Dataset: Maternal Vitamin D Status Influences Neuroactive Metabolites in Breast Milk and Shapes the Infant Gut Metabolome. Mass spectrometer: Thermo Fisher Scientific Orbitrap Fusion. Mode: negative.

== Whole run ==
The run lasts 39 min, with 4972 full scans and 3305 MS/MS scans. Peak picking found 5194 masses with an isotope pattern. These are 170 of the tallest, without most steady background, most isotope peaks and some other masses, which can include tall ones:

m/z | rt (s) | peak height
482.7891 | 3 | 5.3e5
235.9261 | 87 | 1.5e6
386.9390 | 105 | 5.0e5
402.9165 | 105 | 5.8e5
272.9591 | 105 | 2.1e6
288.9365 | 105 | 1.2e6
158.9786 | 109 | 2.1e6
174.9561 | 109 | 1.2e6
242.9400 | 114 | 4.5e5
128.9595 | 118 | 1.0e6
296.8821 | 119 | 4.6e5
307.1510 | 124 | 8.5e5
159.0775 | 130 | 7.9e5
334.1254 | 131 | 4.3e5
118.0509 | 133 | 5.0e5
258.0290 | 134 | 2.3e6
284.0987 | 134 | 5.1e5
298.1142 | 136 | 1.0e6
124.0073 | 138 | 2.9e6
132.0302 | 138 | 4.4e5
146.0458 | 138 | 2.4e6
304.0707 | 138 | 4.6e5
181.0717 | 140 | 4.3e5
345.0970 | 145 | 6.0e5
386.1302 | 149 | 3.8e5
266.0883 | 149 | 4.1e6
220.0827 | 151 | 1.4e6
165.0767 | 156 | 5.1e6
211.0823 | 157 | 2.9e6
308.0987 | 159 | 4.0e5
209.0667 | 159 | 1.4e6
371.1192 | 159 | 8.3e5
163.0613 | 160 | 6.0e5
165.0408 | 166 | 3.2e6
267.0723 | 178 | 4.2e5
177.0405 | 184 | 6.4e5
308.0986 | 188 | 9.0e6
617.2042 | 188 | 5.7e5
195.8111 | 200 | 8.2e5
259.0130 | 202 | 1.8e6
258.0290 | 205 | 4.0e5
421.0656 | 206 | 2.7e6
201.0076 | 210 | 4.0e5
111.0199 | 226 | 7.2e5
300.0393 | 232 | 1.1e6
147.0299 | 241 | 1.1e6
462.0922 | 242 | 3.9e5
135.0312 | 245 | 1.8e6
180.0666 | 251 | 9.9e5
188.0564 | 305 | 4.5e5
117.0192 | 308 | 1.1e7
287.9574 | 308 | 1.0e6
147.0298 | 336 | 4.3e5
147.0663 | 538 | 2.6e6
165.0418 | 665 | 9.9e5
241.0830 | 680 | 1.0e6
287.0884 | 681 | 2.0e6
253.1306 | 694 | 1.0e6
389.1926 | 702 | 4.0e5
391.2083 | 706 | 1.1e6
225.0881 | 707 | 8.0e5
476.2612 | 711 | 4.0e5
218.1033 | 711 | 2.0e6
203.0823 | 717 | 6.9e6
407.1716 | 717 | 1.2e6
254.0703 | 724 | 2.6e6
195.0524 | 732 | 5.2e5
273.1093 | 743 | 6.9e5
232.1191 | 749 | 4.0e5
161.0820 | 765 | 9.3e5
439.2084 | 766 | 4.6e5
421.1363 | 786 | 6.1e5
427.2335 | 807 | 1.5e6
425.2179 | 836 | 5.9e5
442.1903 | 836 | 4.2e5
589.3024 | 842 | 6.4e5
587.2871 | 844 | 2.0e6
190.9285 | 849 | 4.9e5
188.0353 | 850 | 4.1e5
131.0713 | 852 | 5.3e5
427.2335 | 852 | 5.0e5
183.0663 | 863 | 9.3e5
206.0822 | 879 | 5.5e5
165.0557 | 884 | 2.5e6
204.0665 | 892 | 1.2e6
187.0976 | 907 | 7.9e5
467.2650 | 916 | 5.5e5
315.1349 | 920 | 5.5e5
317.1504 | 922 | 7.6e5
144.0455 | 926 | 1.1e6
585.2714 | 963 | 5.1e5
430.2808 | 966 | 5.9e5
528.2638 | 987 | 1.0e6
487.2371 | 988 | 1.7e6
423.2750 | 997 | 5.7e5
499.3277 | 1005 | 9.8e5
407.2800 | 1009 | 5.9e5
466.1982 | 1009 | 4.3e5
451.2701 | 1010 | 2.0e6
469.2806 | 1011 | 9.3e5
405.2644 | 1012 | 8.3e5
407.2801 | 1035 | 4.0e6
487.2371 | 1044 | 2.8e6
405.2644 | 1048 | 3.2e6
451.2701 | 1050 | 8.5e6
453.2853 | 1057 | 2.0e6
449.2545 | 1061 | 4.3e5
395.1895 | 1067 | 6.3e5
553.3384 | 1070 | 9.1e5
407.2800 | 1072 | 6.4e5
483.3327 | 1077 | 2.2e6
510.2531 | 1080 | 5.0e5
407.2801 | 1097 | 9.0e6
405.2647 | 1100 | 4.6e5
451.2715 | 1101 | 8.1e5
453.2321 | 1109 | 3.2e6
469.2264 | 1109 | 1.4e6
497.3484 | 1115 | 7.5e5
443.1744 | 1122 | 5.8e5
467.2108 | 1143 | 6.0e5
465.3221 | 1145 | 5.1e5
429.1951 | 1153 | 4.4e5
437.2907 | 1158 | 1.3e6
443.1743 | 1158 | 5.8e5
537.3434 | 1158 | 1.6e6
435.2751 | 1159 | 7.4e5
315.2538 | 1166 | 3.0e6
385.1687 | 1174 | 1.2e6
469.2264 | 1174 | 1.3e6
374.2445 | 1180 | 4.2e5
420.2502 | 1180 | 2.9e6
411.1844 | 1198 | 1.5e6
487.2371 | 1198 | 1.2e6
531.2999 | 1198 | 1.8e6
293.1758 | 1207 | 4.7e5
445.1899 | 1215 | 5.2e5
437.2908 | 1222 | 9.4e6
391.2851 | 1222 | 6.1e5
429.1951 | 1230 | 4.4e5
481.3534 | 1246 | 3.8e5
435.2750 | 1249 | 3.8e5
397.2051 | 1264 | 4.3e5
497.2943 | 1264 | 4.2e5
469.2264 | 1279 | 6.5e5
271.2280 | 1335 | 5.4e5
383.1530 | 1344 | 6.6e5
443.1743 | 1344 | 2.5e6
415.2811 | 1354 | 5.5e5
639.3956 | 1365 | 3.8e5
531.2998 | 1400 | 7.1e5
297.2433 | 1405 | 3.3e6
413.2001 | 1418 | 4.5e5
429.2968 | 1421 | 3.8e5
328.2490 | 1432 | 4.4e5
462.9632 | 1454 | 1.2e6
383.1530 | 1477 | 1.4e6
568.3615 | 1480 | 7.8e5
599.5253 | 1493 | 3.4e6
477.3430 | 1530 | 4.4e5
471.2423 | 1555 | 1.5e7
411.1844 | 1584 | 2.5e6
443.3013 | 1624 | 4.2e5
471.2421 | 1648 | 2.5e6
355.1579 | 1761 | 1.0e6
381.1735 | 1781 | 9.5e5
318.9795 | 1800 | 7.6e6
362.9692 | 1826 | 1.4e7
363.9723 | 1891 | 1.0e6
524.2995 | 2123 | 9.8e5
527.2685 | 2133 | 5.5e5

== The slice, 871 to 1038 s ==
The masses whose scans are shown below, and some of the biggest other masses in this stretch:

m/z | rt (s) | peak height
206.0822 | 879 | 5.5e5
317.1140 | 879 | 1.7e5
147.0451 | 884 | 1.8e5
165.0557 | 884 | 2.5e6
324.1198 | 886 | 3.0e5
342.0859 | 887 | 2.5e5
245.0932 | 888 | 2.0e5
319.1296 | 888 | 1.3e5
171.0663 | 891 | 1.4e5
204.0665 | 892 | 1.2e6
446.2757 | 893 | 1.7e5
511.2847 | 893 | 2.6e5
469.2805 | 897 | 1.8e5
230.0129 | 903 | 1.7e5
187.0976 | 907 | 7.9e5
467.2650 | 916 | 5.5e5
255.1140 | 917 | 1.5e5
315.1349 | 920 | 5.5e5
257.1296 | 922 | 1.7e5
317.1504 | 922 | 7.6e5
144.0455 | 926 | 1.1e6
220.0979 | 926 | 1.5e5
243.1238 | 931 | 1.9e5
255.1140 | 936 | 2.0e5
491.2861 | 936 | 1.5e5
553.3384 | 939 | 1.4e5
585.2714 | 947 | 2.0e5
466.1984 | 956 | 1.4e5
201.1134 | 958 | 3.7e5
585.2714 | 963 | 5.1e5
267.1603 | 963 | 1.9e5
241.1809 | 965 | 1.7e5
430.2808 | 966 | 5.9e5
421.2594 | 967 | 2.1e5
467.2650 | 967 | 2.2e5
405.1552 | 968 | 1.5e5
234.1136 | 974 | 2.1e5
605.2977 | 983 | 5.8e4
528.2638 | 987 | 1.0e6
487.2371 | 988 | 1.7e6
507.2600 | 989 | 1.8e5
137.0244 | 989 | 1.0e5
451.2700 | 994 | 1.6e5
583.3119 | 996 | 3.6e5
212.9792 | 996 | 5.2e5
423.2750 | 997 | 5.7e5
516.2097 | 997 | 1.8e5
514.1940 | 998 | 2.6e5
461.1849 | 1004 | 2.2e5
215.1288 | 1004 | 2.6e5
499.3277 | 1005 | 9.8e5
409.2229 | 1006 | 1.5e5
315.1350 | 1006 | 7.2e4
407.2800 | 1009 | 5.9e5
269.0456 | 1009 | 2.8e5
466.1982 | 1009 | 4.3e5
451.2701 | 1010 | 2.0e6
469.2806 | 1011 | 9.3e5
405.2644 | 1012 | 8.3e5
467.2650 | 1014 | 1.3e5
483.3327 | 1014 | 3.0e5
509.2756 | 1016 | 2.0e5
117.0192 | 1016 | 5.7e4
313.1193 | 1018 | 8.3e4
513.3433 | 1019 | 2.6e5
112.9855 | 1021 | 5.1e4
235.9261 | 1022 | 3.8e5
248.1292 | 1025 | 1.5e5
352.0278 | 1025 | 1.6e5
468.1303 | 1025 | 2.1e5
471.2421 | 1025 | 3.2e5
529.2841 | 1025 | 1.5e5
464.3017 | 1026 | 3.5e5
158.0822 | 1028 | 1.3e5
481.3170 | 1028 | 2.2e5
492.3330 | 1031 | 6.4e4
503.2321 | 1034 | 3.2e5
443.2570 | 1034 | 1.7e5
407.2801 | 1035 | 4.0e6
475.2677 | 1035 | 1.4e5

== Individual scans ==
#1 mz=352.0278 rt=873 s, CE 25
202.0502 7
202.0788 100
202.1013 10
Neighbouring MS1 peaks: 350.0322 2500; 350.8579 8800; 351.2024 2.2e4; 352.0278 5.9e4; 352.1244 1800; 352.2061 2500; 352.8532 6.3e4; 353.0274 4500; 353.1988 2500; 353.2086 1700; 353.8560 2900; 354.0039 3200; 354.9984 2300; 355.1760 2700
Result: Tentative formulas, best first: C18H10NO5S-, score 0.34.

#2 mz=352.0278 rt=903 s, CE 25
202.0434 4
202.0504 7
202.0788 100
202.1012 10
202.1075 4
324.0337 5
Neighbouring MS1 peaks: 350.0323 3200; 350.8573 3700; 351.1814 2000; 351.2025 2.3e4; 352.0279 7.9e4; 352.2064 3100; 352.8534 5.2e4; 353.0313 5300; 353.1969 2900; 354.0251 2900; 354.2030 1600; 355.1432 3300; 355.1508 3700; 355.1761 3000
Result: Tentative formulas, best first: C18H10NO5S-, score 0.31.

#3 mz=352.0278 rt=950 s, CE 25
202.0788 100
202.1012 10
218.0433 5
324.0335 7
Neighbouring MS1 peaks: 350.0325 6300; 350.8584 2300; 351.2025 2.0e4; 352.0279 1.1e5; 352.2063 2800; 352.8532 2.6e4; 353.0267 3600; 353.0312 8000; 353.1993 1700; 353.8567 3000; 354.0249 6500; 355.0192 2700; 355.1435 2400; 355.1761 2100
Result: Tentative formulas, best first: C18H10NO5S-, score 0.22.

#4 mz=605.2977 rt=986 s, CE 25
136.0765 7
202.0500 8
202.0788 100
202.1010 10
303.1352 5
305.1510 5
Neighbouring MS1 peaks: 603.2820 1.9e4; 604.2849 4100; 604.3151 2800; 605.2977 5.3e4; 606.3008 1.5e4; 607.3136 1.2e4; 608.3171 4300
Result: Unassigned.

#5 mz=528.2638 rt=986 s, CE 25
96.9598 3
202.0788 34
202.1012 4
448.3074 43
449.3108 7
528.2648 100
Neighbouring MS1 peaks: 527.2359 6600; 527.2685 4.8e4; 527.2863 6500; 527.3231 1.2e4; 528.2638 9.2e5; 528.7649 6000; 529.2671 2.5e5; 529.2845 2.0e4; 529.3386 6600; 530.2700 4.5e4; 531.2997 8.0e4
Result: C26H42NO8S-; most likely C26H43NO8S as [M-H]-. No structure assigned.

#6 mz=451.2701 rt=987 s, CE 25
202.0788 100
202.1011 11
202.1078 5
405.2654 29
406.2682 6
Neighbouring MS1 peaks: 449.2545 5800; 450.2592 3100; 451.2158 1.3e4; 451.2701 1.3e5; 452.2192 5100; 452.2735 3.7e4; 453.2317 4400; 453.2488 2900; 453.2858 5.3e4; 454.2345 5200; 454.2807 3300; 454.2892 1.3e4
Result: Ion formula probably C25H39O7-. Class: Steroids and steroid derivatives.

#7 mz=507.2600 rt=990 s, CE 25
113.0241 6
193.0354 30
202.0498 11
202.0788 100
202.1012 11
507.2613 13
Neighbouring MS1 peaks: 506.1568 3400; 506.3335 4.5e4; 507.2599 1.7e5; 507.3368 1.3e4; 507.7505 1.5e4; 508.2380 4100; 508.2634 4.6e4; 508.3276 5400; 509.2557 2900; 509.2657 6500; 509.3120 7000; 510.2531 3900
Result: Ion formula probably C27H39O9-. Another ion of the same compound would help confirm this.
Fragment ions:
- m/z 507.2613 C27H39O9- precursor
- m/z 193.0354 C6H9O7-
- m/z 113.0241 C5H5O3-

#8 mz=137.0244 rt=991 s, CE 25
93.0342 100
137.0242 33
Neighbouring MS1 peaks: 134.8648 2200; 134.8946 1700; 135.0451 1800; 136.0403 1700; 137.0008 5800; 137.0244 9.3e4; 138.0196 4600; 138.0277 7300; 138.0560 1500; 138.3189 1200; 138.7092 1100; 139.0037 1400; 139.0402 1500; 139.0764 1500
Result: C7H5O3-; most likely C7H6O3 as [M-H]-. No structure assigned.
Ranked candidates for C7H6O3 [M-H]-:
- Salicylic acid, O=C(O)c1ccccc1O (0.36)
- 4-Hydroxybenzoic acid, O=C(O)c1ccc(O)cc1 (0.03)
- not listed (0.61)
Fragment ions:
- m/z 137.0242 C7H5O3- precursor
- m/z 93.0342 C6H5O- (CO2 lost)

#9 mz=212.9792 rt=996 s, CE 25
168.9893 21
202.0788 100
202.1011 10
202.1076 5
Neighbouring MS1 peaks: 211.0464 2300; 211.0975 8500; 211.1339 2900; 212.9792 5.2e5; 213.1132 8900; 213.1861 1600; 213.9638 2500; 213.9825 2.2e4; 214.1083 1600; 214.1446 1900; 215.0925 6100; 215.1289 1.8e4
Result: Ion formula C4F7O2-; adduct and structure open. Much of the strong signal is not assigned to this ion.

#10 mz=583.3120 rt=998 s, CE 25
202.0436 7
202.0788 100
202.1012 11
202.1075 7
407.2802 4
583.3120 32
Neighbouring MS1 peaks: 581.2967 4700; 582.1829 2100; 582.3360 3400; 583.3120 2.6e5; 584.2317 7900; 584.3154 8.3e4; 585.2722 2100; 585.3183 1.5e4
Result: Ion formula probably C30H47O11-.
Ranked candidates for C30H48O11 [M-H]-:
- Cholic acid glucuronide, CC(CCC(=O)O)C1CCC2C3C(O)CC4CC(OC5OC(C(=O)O)C(O)C(O)C5O)CCC4(C)C3CC(O)C12C (0.04)
- choloyl-24-O-(beta-glucuronate), CC(CCC(=O)OC1OC(C(=O)O)C(O)C(O)C1O)C1CCC2C3C(O)CC4CC(O)CCC4(C)C3CC(O)C12C (0.04)
- hyocholoyl-24-O-(beta-glucuronate), CC(CCC(=O)OC1OC(C(=O)O)C(O)C(O)C1O)C1CCC2C3C(O)C(O)C4CC(O)CCC4(C)C3CCC12C (0.04)
- not listed (0.88)
Fragment ions:
- m/z 583.3120 C30H47O11- precursor
- m/z 407.2802 C24H39O5-

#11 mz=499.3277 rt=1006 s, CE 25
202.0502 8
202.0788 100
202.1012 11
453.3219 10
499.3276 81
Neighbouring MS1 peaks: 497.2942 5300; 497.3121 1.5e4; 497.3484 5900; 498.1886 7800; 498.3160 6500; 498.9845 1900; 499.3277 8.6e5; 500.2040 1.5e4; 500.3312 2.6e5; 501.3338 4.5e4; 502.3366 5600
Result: Mass differences fit CH2O2 to 453.3219. Tentative formulas, best first: C28H43N4O4-, score 0.13.

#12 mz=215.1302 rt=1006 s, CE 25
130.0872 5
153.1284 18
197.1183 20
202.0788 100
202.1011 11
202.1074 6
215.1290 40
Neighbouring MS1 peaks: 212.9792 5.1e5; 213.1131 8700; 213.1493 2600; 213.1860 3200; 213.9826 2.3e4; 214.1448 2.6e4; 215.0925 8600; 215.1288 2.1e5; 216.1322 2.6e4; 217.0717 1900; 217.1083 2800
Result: Ion formula probably C11H19O4-. Much of the strong signal is not assigned to this ion.

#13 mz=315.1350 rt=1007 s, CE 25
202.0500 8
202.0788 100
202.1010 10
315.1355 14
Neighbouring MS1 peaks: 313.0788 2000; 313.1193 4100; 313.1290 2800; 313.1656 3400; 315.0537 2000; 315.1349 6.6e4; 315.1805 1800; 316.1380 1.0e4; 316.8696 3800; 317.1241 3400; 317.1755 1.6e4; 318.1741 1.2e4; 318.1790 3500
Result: Tentative formulas, best first: C17H19N2O4-, score 0.98. If right, neutral C17H20N2O4, [M-H]-.

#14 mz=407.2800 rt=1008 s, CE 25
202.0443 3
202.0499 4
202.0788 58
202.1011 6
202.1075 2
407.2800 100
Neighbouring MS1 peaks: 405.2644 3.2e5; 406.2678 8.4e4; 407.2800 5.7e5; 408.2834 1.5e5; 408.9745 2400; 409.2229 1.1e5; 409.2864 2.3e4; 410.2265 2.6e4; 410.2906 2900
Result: Ion formula probably C24H39O5-.

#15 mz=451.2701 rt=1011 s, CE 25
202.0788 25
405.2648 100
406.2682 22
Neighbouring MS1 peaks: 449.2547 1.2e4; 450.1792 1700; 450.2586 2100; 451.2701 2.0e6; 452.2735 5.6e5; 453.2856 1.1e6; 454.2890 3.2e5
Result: Ion formula probably C25H39O7-. Class: Steroids and steroid derivatives.
Fragment ions:
- m/z 405.2648 C24H37O5- (CH2O2 lost)

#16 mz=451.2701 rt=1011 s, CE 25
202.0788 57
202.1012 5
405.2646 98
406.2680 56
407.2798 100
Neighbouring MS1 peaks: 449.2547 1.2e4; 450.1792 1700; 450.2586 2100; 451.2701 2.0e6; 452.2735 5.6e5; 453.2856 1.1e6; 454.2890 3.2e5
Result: Ion formula probably C25H39O7-.
Fragment ions:
- m/z 407.2798 C24H39O5- (CO2 lost)
- m/z 405.2646 C24H37O5- (CH2O2 lost)

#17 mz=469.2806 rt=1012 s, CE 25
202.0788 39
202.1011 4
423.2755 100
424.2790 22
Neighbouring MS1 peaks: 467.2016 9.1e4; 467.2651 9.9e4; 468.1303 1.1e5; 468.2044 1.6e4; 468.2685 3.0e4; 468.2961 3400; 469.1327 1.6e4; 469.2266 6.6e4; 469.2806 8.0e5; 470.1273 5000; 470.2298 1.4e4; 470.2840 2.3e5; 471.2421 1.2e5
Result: Ion formula C25H41O8-; adduct and structure open.

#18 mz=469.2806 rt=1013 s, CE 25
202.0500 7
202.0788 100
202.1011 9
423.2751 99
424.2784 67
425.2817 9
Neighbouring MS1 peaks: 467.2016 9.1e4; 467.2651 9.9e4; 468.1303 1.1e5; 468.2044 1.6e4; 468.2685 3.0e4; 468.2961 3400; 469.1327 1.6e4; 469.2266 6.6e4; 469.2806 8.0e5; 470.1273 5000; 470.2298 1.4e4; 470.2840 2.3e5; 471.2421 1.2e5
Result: Ion formula C25H41O8-; adduct and structure open.
Fragment ions:
- m/z 423.2751 C24H39O6- (CH2O2 lost)

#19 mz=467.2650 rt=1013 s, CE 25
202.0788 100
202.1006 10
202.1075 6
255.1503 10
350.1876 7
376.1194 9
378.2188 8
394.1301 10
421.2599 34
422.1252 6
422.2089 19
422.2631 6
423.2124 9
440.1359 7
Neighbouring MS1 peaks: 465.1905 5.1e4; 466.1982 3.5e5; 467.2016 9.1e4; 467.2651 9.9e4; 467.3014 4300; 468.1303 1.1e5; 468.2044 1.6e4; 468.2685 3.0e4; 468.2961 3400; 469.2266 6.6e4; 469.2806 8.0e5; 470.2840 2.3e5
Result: Ion formula probably C25H39O8-. The spectrum may be mixed.

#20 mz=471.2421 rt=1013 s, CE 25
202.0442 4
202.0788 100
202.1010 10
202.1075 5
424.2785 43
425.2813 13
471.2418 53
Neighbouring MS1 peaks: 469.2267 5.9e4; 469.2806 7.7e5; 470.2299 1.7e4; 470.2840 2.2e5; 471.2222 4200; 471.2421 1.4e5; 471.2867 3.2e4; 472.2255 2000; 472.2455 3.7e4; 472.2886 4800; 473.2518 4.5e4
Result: Ion formula probably C24H39O7S-.
Ranked candidates for C24H40O7S [M-H]-:
- Chenodeoxycholic acid sulfate, CC(CCC(=O)O)C1CCC2C3C(OS(=O)(=O)O)CC4CC(O)CCC4(C)C3CCC12C (0.08)
- deoxycholic acid 12-sulfate, CC(CCC(=O)O)C1CCC2C3CCC4CC(O)CCC4(C)C3CC(OS(=O)(=O)O)C12C (0.07)
- deoxycholic acid sulfate, CC(CCC(=O)OS(=O)(=O)O)C1CCC2C3C(O)CC4CCCCC4(C)C3CC(O)C12C (0.05)
- CC(CCC(=O)O)C1CCC2C3CCC4CC(OS(=O)(=O)O)CCC4(C)C3CC(O)C12C (0.03)
- not listed (0.77)

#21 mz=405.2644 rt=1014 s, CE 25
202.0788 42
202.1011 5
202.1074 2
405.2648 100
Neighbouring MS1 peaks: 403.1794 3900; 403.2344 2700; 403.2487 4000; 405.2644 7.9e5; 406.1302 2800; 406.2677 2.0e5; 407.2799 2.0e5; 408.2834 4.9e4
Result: Elutes with scan 15, whose fragments include this mass, so it may be a piece broken off in the ion source. Without that clue: C24H37O5-; most likely C24H38O5 as [M-H]-. No structure assigned.
Ranked candidates for C24H38O5 [M-H]-:
- 7-Ketodeoxycholic acid, CC(CCC(=O)O)C1CCC2C3C(=O)CC4CC(O)CCC4(C)C3CC(O)C12C (0.18)
- not listed (0.82)

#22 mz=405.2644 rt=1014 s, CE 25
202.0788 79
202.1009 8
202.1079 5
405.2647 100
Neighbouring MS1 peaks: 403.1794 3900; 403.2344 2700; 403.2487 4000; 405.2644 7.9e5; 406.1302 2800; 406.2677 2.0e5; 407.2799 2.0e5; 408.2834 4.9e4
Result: Comes out with scan 15, whose fragments include this mass, so it may be a piece formed before the scan. From this scan alone: C24H37O5-; most likely C24H38O5 as [M-H]-. No structure assigned.
Ranked candidates for C24H38O5 [M-H]-:
- 7-Ketodeoxycholic acid, CC(CCC(=O)O)C1CCC2C3C(=O)CC4CC(O)CCC4(C)C3CC(O)C12C (0.18)
- not listed (0.82)

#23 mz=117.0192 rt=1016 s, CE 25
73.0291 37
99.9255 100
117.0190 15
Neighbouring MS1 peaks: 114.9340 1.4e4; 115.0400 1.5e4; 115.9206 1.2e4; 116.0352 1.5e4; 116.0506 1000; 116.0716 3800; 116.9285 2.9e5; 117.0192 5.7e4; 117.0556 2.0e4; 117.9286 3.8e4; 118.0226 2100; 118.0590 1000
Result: C4H5O4-; most likely C4H6O4 as [M-H]-. No structure assigned. The spectrum may be mixed.

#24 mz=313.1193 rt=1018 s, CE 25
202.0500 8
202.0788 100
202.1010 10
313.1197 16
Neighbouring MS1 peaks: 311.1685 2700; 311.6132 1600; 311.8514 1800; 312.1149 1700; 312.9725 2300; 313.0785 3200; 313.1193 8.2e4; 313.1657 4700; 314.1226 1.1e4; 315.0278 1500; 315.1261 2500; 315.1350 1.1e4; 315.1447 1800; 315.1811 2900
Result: Tentative formulas, best first: C17H17N2O4-, score 0.89. If right, neutral C17H18N2O4, [M-H]-.

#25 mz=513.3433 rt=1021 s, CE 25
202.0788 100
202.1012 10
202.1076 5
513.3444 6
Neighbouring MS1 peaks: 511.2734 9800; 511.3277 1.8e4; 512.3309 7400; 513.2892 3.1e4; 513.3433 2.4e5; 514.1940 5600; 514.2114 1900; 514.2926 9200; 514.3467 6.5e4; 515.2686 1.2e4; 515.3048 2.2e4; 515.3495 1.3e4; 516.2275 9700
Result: Tentative formulas, best first: C29H45N4O4-, score 0.10.

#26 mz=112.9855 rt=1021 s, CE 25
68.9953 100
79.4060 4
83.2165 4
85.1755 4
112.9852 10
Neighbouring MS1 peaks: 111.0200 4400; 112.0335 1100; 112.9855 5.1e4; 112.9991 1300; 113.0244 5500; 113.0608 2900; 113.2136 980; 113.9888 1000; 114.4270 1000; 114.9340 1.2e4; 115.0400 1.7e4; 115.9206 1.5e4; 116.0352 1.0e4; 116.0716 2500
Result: C2F3O2-; most likely C2HF3O2 as [M-H]-. No structure assigned. Class: Carboxylic acids and derivatives. A better scan would help confirm this.
Ranked candidates for C2HF3O2 [M-H]-:
- Trifluoroacetic acid, O=C(O)C(F)(F)F (0.43)
- 2,2-difluoro-2-hydroxyacetyl fluoride, O=C(F)C(O)(F)F (0.05)
- 3,3,4-trifluorodioxetane, FC1OOC1(F)F (0.04)
- not listed (0.48)
Fragment ions:
- m/z 112.9852 C2F3O2- precursor
- m/z 68.9953 CF3- (CO2 lost)

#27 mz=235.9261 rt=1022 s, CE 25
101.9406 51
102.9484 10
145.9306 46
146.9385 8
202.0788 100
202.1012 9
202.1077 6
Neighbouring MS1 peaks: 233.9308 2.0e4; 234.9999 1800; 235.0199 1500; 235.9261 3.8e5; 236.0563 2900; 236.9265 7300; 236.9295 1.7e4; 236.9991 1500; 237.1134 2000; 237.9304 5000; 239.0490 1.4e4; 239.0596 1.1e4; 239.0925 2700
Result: Likely inorganic or metal-containing ion.

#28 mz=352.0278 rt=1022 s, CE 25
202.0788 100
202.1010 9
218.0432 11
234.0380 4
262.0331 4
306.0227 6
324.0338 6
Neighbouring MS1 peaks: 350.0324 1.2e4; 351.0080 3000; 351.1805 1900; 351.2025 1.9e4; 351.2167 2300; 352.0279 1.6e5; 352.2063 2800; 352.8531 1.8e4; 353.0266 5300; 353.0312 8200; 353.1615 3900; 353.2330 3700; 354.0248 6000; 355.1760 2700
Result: Tentative formulas, best first: C18H10NO5S-, score 0.33.

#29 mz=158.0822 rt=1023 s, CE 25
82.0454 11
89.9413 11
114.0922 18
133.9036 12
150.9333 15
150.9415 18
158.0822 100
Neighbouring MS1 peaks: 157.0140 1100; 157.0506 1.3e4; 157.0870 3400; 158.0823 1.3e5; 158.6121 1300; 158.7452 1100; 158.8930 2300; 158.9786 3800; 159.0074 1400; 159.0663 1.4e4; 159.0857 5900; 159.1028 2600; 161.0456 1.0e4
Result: C7H12NO3-; most likely C7H13NO3 as [M-H]-. No structure assigned.

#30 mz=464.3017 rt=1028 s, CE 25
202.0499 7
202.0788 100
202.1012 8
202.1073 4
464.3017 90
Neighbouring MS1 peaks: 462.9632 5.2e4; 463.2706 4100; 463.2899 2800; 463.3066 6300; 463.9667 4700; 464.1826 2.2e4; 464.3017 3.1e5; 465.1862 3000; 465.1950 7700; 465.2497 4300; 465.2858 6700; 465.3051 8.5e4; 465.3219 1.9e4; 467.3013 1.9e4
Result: Tentative formulas, best first: C26H42NO6-, score 0.88. If right, neutral C26H43NO6, [M-H]-.

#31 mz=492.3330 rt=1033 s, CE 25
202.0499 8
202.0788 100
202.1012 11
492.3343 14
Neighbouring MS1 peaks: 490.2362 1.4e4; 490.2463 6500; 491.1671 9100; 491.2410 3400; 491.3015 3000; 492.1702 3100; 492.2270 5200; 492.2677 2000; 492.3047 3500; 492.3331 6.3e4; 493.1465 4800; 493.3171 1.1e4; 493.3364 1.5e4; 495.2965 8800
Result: C28H46NO6- fits the precursor's mass; [M-H]- of C28H47NO6. Structure not assigned.
Fragment ions:
- m/z 492.3343 C28H46NO6- precursor
- m/z 202.0499 C11H8NO3-

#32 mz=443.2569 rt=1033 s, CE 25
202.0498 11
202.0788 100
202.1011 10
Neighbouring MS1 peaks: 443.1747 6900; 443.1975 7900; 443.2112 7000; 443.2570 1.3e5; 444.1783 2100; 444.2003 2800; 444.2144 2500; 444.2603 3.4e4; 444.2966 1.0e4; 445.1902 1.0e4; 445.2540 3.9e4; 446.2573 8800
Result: Ion formula probably C24H40ClO5-. Another ion of the same compound would help confirm this.

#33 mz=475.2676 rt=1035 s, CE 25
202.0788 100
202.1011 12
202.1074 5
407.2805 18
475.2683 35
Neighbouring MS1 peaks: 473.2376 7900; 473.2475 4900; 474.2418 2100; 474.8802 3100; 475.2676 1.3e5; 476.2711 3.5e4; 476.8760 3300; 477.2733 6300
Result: Comes out with scan 32, and the two masses fit one molecule, C24H40O5, as [M+Cl]- there and [M-H+HCOONa]- here. [M-H+HCOONa]- of C24H40O5; a weak lead is cholic acid, CC(CCC(=O)O)C1CCC2C3C(O)CC4CC(O)CCC4(C)C3CC(O)C12C or something close to it. Another ion of the same compound would help confirm this.

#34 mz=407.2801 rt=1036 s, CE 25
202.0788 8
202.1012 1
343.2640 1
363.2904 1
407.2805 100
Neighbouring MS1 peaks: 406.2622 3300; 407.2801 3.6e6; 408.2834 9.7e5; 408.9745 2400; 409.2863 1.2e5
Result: Comes out with scan 33, and together they fit one molecule, C24H40O5, as [M-H+HCOONa]- there and [M-H]- here. The ion is then C24H39O5-.

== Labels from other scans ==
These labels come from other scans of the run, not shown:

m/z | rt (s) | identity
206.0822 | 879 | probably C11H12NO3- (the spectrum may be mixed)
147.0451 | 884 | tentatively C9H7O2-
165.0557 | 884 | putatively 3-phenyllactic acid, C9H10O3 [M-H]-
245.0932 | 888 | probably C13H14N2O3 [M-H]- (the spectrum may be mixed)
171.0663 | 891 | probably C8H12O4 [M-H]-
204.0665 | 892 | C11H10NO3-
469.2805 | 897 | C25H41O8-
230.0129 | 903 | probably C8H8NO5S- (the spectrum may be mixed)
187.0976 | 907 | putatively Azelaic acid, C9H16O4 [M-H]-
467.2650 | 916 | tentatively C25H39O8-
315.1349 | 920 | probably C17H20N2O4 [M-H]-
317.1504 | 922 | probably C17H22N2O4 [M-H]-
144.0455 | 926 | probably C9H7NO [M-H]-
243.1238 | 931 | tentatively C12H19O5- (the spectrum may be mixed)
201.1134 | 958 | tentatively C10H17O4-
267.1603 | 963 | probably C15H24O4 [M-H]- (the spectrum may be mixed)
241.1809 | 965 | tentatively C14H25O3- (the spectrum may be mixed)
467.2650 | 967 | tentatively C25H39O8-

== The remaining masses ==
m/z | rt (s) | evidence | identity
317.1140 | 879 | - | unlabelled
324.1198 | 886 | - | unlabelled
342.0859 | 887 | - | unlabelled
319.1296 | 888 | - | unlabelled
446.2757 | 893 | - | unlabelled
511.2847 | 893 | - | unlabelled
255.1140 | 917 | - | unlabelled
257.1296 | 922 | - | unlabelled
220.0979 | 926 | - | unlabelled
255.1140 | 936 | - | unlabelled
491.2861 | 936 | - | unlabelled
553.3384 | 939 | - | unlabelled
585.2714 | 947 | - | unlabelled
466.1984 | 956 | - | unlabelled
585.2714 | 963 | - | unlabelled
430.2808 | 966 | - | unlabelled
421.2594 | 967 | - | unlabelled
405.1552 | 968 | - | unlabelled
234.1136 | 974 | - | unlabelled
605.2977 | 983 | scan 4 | unlabelled
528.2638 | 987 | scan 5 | probably C26H43NO8S [M-H]-
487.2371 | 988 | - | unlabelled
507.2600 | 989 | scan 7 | tentatively C27H39O9-
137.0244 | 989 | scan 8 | probably C7H6O3 [M-H]-
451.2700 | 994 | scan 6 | tentatively C25H39O7-
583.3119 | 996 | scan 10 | tentatively C30H47O11-
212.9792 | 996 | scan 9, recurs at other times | probably C4F7O2- (the spectrum may be mixed) (perhaps background, or a peak's tail)
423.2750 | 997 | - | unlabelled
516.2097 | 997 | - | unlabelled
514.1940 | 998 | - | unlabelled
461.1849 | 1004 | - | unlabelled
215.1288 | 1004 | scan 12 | tentatively C11H19O4- (the spectrum may be mixed)
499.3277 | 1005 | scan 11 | unlabelled
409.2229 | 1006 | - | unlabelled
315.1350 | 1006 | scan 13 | unlabelled
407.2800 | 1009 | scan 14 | tentatively C24H39O5-
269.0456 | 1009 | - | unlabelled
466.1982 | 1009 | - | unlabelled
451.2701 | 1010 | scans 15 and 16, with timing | probably [M+HCOO]- of the molecule that gives 405.2644 (C24H38O5)
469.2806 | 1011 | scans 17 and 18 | probably C25H41O8-
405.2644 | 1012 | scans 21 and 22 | probably C24H38O5 [M-H]-
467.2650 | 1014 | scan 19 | tentatively C25H39O8- (the spectrum may be mixed)
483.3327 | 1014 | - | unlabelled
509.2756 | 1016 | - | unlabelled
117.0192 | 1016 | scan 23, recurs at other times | probably C4H6O4 [M-H]- (the spectrum may be mixed) (perhaps background, or a peak's tail)
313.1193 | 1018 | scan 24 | unlabelled
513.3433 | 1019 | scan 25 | unlabelled
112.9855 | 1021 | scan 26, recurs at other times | probably C2HF3O2 [M-H]- (perhaps background, or a peak's tail)
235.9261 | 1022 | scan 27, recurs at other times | probably an inorganic or metal-containing ion (perhaps background, or a peak's tail)
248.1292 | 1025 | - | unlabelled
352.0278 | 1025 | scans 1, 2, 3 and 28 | unlabelled
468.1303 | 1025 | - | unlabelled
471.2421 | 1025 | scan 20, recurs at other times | tentatively C24H39O7S- (perhaps background, or a peak's tail)
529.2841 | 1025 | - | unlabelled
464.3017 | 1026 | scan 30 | unlabelled
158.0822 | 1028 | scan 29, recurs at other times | probably C7H13NO3 [M-H]- (perhaps background, or a peak's tail)
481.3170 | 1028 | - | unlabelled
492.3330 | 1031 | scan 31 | probably C28H47NO6 [M-H]-
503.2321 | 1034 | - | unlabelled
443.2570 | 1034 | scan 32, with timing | probably [M+Cl]- of the molecule that gives 475.2677 (tentatively cholic acid or an isomer)
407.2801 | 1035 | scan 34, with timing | probably [M-H]- of the molecule that gives 475.2677 (tentatively cholic acid or an isomer)
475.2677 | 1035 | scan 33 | tentatively cholic acid or an isomer, C24H40O5 [M-H+HCOONa]-

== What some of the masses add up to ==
- At 1012 s, 2 masses probably come from one molecule, C24H38O5: 405.2644 [M-H]- and 451.2701 [M+HCOO]-.
- At 1035 s, 3 masses probably come from one molecule, tentatively cholic acid or an isomer (C24H40O5): 475.2677 [M-H+HCOONa]-, 407.2801 [M-H]- and 443.2570 [M+Cl]-.